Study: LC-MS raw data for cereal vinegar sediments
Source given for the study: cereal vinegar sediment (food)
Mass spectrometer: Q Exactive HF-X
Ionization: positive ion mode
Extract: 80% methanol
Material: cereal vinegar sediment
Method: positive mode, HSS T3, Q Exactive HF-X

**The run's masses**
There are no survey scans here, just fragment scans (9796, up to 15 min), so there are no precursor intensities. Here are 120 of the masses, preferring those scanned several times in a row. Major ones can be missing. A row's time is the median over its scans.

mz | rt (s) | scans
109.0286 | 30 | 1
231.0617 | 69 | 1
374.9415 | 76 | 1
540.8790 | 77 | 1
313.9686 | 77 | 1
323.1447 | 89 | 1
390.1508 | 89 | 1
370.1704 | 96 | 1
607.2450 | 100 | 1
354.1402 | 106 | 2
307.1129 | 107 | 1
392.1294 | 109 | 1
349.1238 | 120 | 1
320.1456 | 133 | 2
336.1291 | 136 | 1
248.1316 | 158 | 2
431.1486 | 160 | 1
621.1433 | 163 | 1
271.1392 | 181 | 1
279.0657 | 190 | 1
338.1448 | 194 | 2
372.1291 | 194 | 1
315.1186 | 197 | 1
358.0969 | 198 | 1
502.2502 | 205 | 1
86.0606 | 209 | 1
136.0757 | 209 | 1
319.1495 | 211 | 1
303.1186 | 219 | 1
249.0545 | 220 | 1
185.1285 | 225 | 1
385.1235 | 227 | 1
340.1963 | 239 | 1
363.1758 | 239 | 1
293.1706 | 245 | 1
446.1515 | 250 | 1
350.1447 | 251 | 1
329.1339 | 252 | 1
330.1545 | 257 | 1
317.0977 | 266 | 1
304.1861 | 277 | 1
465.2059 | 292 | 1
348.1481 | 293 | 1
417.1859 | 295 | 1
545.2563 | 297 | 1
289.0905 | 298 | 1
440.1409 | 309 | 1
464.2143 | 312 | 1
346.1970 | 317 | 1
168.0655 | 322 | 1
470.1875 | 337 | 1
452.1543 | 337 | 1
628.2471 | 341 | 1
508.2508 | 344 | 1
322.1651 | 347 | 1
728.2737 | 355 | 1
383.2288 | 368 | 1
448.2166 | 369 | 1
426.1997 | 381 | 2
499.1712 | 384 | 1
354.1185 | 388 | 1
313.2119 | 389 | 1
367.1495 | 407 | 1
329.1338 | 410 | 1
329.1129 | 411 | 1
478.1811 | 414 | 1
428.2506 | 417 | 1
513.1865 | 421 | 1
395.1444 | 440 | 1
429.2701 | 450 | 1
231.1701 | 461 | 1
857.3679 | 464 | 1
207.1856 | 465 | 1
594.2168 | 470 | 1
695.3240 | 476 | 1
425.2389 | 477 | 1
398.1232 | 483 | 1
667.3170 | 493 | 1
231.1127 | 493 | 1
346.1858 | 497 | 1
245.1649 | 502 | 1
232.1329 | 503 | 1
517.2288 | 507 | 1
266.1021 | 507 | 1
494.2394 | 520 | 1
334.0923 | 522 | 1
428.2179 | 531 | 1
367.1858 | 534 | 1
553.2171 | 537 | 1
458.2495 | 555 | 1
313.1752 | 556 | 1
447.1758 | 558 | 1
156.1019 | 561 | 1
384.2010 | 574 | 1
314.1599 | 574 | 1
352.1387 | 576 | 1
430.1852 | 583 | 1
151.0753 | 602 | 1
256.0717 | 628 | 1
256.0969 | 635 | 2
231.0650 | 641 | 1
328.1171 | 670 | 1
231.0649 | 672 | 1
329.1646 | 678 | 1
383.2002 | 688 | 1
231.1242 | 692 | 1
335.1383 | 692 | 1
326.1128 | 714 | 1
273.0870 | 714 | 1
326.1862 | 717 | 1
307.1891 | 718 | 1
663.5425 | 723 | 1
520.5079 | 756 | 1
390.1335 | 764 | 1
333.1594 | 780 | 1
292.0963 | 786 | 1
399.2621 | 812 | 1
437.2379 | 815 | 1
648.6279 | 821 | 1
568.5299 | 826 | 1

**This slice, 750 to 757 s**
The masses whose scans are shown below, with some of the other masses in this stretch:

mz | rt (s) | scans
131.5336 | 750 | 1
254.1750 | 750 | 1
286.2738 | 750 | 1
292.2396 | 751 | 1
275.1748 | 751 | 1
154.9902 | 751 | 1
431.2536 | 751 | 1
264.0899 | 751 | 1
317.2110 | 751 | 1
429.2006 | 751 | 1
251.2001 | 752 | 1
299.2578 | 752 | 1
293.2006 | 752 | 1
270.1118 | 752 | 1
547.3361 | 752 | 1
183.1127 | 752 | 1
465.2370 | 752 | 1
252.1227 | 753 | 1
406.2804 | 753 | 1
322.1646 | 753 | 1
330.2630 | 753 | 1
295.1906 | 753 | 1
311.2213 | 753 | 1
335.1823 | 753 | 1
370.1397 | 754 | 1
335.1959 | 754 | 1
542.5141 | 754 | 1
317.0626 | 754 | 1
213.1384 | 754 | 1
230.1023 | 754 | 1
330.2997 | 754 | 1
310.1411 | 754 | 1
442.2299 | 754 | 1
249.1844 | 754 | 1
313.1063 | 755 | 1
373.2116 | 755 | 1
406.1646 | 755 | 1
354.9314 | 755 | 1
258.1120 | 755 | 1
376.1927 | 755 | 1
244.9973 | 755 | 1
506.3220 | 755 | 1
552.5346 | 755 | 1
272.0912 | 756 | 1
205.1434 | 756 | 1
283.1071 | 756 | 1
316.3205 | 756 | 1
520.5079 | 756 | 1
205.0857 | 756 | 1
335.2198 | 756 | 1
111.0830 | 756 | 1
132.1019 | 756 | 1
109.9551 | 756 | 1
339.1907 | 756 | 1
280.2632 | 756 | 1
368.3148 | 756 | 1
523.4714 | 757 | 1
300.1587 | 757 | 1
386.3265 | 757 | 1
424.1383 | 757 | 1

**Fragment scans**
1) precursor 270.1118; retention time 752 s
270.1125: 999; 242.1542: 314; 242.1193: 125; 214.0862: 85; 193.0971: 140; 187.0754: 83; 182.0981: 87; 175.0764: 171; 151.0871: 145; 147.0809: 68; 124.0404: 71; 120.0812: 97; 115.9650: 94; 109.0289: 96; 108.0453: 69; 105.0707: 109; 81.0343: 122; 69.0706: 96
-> Tentative composition C16H16NO3+. Another ion of the same compound would help confirm this. Confidence 0.52.
Peak formulas, by exact mass: 270.1125 = C16H16NO3+ (precursor); 242.1193 = C15H16NO2+ (CO lost); 187.0754 = C12H11O2+ (C4H5NO lost); 182.0981 = C13H12N+ (C3H4O3 lost); 175.0764 = C11H11O2+ (C5H5NO lost); 147.0809 = C10H11O+; 124.0404 = C6H6NO2+; 120.0812 = C8H10N+; 109.0289 = C6H5O2+; 108.0453 = C6H6NO+; 105.0707 = C8H9+; 81.0343 = C5H5O+; 69.0706 = C5H9+

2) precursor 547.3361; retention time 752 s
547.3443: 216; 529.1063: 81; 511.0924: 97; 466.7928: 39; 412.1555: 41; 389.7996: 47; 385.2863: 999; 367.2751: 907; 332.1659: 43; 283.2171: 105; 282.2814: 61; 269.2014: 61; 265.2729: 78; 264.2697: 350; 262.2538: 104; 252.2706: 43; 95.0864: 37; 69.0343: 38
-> Mass differences fit C6H10O5 to 385.2863, C6H12O6 to 367.2751. Tentative formulas, best first: C30H47N2O7+ 0.09.

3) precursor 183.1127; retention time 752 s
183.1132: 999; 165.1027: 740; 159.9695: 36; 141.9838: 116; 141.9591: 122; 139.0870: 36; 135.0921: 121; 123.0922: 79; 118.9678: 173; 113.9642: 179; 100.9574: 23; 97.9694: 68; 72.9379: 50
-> Tentative composition C9H15N2O2+. Confidence 0.71.
Peak formulas, by exact mass: 183.1132 = C9H15N2O2+ (precursor); 165.1027 = C9H13N2O+ (H2O lost); 139.0870 = C7H11N2O+ (C2H4O lost); 135.0921 = C8H11N2+ (CH4O2 lost); 123.0922 = C7H11N2+ (C2H4O2 lost)

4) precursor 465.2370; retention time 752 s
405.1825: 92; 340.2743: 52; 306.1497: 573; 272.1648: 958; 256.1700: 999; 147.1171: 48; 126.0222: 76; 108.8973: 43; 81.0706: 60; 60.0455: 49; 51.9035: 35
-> Small ions: 81.0706 C6H9+. Tentative formulas, best first: C27H33N2O5+ 0.14.

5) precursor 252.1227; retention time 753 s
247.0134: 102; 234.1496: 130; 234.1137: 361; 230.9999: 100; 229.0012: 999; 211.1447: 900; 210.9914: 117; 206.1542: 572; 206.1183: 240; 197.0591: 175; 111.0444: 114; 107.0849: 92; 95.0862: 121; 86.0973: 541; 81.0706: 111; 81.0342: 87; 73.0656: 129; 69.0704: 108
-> C13H18NO4+; most likely C13H17NO4 as [M+H]+. No structure assigned.

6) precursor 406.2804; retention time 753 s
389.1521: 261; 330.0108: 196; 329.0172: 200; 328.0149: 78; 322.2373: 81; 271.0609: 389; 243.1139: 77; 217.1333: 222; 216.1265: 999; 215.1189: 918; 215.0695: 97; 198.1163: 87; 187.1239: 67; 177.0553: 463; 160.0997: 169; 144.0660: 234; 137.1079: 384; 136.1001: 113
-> Small ions: 144.0660 C6H10NO3+, 137.1079 C8H13N2+.

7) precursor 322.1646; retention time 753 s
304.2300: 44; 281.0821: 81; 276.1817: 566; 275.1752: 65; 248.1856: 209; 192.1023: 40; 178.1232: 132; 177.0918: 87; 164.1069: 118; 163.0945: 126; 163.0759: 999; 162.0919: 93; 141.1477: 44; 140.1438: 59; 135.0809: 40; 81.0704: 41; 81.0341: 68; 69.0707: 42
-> Tentative composition C17H24NO5+. Another ion of the same compound would help confirm this. Confidence 0.74.
Peak formulas, by exact mass: 192.1023 = C11H14NO2+; 178.1232 = C11H16NO+; 177.0918 = C11H13O2+; 164.1069 = C10H14NO+; 163.0759 = C10H11O2+; 162.0919 = C10H12NO+; 140.1438 = C9H18N+; 135.0809 = C9H11O+; 81.0704 = C6H9+; 81.0341 = C5H5O+; 69.0707 = C5H9+

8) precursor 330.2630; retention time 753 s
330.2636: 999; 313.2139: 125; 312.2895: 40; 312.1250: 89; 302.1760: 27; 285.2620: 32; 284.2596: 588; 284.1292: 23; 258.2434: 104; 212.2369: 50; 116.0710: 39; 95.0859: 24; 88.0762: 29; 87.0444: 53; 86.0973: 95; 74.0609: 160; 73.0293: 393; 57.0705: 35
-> C18H36NO4+; most likely C18H35NO4 as [M+H]+. No structure assigned. Confidence 0.84. Likely class: Carboxylic acids and derivatives.
Peak formulas, by exact mass: 330.2636 = C18H36NO4+ (precursor); 284.2596 = C17H34NO2+ (CH2O2 lost); 258.2434 = C15H32NO2+ (C3H4O2 lost); 116.0710 = C5H10NO2+; 95.0859 = C7H11+; 88.0762 = C4H10NO+; 87.0444 = C4H7O2+; 86.0973 = C5H12N+; 74.0609 = C3H8NO+; 73.0293 = C3H5O2+; 57.0705 = C4H9+

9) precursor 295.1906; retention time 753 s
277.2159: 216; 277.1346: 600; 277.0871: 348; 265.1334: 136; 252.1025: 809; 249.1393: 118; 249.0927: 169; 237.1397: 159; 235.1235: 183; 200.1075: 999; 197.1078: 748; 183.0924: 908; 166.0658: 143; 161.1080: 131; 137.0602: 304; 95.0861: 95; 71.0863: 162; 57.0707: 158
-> C17H27O4+; most likely C17H26O4 as [M+H]+. No structure assigned.

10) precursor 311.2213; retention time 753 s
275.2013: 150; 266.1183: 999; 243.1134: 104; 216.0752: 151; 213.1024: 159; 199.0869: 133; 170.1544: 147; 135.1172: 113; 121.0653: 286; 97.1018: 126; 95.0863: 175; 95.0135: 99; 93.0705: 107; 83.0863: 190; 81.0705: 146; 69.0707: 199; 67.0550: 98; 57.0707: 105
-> Tentative composition C18H31O4+.

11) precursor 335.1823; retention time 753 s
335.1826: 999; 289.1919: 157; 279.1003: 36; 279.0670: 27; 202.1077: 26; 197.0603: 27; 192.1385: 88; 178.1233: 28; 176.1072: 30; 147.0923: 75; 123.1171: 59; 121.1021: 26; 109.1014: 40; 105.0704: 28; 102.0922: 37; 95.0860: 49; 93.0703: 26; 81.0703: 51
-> Tentative composition C17H28NaO5+. The call may need more than this one scan.

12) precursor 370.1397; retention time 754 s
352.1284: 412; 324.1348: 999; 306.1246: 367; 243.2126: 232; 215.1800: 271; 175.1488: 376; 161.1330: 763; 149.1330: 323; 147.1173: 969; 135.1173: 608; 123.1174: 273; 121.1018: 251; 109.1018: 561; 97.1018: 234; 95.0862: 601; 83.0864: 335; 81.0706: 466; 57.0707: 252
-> Ion C19H20N3O5+; neutral C19H19N3O5, RDBE 12; structure open.
Peak formulas, by exact mass: 324.1348 = C18H18N3O3+ (CH2O2 lost); 306.1246 = C18H16N3O2+ (CH2O2 + H2O lost); 147.1173 = C11H15+; 135.1173 = C10H15+; 123.1174 = C9H15+; 121.1018 = C9H13+; 109.1018 = C8H13+; 97.1018 = C7H13+; 95.0862 = C7H11+; 83.0864 = C6H11+; 81.0706 = C6H9+; 57.0707 = C4H9+

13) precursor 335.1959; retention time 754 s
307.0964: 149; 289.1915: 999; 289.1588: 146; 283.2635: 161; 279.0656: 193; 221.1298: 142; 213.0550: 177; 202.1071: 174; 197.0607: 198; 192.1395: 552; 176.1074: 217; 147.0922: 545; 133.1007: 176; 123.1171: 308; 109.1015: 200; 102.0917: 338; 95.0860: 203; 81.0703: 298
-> Tentative composition C18H27N2O4+. Confidence 0.78.
Peak formulas, by exact mass: 289.1915 = C17H25N2O2+ (CH2O2 lost); 221.1298 = C12H17N2O2+; 192.1395 = C12H18NO+; 176.1074 = C11H14NO+; 147.0922 = C9H11N2+; 123.1171 = C9H15+; 109.1015 = C8H13+; 102.0917 = C5H12NO+; 95.0860 = C7H11+; 81.0703 = C6H9+

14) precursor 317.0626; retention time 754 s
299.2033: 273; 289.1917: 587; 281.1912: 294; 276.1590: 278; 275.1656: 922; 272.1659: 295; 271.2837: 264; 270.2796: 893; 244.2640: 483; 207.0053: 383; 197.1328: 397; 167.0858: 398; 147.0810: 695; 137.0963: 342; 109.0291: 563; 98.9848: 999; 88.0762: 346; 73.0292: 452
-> Small ions: 109.0291 C6H5O2+, 88.0762 C4H10NO+, 73.0292 C3H5O2+.

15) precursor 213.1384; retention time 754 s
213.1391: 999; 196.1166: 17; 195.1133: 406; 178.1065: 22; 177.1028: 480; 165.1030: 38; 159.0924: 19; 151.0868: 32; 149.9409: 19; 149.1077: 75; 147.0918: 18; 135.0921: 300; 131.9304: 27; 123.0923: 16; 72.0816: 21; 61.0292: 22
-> Mass differences fit C6H6 to 135.0921. Small ions: 149.1077 C9H13N2+, 135.0921 C8H11N2+.

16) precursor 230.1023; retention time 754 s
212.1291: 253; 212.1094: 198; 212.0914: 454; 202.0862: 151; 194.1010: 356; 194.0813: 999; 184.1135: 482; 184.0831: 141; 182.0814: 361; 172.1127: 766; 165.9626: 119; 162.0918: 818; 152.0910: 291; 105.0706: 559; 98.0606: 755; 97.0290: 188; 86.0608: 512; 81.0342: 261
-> Ion formula C10H16NO5+; adduct and structure open. A better scan would help confirm this.

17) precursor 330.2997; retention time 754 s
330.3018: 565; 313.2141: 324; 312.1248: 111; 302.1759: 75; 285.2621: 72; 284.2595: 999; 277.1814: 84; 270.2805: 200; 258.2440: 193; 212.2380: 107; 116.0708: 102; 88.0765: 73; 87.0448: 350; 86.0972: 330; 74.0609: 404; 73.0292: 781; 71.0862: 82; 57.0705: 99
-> Ion formula C19H40NO3+; adduct and structure open. Confidence 0.96.
Peak formulas, by exact mass: 330.3018 = C19H40NO3+ (precursor); 284.2595 = C17H34NO2+ (C2H6O lost); 270.2805 = C17H36NO+ (C2H4O2 lost); 258.2440 = C15H32NO2+ (C4H8O lost); 212.2380 = C14H30N+; 116.0708 = C5H10NO2+; 88.0765 = C4H10NO+; 87.0448 = C4H7O2+; 86.0972 = C5H12N+; 74.0609 = C3H8NO+; 73.0292 = C3H5O2+; 71.0862 = C5H11+; 57.0705 = C4H9+

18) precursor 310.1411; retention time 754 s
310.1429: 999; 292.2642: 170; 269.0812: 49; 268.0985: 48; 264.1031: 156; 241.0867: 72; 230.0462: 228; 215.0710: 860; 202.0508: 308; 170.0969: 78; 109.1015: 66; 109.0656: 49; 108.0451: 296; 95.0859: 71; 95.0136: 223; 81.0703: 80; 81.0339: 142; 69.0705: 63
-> Small ions: 170.0969 C12H12N+, 109.1015 C8H13+, 109.0656 C7H9O+, 108.0451 C6H6NO+, 95.0859 C7H11+, 95.0136 C5H3O2+, 81.0703 C6H9+, 81.0339 C5H5O+, 69.0705 C5H9+.

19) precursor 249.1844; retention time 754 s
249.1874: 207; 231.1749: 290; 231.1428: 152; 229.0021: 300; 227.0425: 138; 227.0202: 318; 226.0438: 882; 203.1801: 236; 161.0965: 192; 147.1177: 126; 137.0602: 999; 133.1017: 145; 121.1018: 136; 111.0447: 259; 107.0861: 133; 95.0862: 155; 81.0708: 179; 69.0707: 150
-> Ion formula C16H25O2+; adduct and structure open. Confidence 0.95.
Peak formulas, by exact mass: 249.1874 = C16H25O2+ (precursor); 231.1749 = C16H23O+ (H2O lost); 203.1801 = C15H23+ (CH2O2 lost); 161.0965 = C11H13O+ (C5H12O lost); 147.1177 = C11H15+; 137.0602 = C8H9O2+; 133.1017 = C10H13+; 121.1018 = C9H13+; 111.0447 = C6H7O2+; 107.0861 = C8H11+; 95.0862 = C7H11+; 81.0708 = C6H9+; 69.0707 = C5H9+

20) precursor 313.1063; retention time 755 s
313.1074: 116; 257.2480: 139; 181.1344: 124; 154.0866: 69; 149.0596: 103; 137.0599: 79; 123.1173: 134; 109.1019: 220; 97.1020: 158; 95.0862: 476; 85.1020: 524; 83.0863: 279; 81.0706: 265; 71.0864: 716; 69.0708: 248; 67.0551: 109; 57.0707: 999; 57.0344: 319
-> Tentative formulas, best first: C18H17O5+ 0.65; C10H21N2O7S+ 0.25. Top candidate: [M+H]+ of C18H16O5. If C18H17O5+: assigned ions: 149.0596 C9H9O2+, 137.0599 C8H9O2+, 95.0862 C7H11+, 83.0863 C6H11+, 81.0706 C6H9+, 69.0708 C5H9+, 67.0551 C5H7+, 57.0707 C4H9+, 57.0344 C3H5O+.

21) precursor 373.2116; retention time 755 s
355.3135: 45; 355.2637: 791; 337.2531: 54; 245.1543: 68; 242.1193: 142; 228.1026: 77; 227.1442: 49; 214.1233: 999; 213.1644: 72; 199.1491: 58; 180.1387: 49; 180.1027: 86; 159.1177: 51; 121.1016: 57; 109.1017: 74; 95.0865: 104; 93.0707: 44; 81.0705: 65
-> Small ions: 159.1177 C12H15+, 121.1016 C9H13+, 109.1017 C8H13+, 95.0865 C7H11+, 81.0705 C6H9+.

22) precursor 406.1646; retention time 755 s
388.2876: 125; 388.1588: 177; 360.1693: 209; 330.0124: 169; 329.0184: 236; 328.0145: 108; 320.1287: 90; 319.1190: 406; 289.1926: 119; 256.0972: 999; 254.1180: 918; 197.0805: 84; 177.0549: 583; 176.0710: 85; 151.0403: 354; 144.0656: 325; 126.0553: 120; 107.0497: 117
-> Tentative formulas, best first: C24H24NO5+ 0.62. Top candidate: [M+H]+ of C24H23NO5. If C24H24NO5+: fragments: 320.1287 C20H18NO3+, 256.0972 C15H14NO3+, 254.1180 C16H16NO2+, 177.0549 C10H9O3+, 176.0710 C10H10NO2+, 151.0403 C8H7O3+, 144.0656 C6H10NO3+, 126.0553 C6H8NO2+, 107.0497 C7H7O+.

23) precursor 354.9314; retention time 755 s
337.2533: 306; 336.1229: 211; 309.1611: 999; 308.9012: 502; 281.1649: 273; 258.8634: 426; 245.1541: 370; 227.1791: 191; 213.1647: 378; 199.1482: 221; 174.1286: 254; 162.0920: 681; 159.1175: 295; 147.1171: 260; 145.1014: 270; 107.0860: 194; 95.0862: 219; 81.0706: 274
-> Small ions: 147.1171 C11H15+, 145.1014 C11H13+, 107.0860 C8H11+, 95.0862 C7H11+, 81.0706 C6H9+.

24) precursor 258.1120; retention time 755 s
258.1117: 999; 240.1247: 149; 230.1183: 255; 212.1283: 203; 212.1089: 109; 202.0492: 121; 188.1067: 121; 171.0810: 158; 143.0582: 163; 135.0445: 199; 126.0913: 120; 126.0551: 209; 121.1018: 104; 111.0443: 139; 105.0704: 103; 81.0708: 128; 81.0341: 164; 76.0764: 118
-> Tentative composition C15H16NO3+. Confidence 0.86.
Chance of each structure: COc1cc2c3c(c1)C(C)=CC(C)(C)N3C(=O)C2=O as [M+H]+ 0.13; COc1ccc2c3c1C(=O)C(=O)N3C(C)(C)C=C2C as [M+H]+ 0.07; 5-Amino-6-(4-hydroxy-2-butenoyl)-2,2-dimethyl-4-chromanone, CC1(C)CC(=O)c2c(ccc(C(=O)C=CCO)c2N)O1 as [M+H-H2O]+ 0.05; other 0.75
Peak formulas, by exact mass: 258.1117 = C15H16NO3+ (precursor); 230.1183 = C14H16NO2+ (CO lost); 212.1089 = C14H14NO+ (CH2O2 lost); 171.0810 = C12H11O+ (C3H5NO2 lost); 135.0445 = C8H7O2+; 126.0913 = C7H12NO+; 126.0551 = C6H8NO2+; 121.1018 = C9H13+; 111.0443 = C6H7O2+; 105.0704 = C8H9+; 81.0708 = C6H9+; 81.0341 = C5H5O+; 76.0764 = C3H10NO+

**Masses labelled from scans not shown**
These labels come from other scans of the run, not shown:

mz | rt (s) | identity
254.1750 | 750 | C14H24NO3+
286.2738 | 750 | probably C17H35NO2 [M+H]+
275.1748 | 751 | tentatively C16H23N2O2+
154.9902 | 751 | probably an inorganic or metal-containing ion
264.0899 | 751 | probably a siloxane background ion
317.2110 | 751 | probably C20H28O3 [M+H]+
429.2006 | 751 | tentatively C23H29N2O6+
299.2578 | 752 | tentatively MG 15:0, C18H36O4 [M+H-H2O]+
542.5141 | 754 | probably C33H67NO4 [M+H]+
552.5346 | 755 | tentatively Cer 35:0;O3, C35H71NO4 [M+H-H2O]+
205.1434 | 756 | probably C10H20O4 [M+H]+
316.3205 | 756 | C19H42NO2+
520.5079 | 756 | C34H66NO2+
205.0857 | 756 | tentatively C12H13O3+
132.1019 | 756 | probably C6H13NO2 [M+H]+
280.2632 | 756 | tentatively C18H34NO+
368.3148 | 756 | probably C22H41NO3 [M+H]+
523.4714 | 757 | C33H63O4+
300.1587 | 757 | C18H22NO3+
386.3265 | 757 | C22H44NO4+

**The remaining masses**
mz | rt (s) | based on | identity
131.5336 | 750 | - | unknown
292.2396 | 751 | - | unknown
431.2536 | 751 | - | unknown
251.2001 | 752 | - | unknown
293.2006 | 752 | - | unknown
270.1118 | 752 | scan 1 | tentatively C16H16NO3+
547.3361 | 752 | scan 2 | unknown
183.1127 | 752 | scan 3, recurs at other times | tentatively C9H15N2O2+ (perhaps background, or a peak's tail)
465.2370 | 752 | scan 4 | unknown
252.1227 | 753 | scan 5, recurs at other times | probably C13H17NO4 [M+H]+ (perhaps background, or a peak's tail)
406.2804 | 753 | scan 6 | unknown
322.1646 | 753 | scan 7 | tentatively C17H24NO5+
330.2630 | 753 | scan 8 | probably C18H35NO4 [M+H]+
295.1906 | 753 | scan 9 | probably C17H26O4 [M+H]+
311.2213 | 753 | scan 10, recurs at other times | tentatively C18H31O4+ (perhaps background, or a peak's tail)
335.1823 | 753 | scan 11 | tentatively C17H28NaO5+
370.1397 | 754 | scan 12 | C19H20N3O5+
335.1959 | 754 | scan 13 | tentatively C18H27N2O4+
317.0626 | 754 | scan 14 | unknown
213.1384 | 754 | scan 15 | unknown
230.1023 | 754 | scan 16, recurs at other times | probably C10H16NO5+ (perhaps background, or a peak's tail)
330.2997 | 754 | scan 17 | C19H40NO3+
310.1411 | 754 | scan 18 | unknown
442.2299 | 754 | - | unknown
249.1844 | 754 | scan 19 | C16H25O2+
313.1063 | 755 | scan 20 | unknown
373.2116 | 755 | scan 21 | unknown
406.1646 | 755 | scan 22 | unknown
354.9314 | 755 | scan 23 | unknown
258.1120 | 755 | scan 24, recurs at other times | tentatively C15H16NO3+ (perhaps background, or a peak's tail)
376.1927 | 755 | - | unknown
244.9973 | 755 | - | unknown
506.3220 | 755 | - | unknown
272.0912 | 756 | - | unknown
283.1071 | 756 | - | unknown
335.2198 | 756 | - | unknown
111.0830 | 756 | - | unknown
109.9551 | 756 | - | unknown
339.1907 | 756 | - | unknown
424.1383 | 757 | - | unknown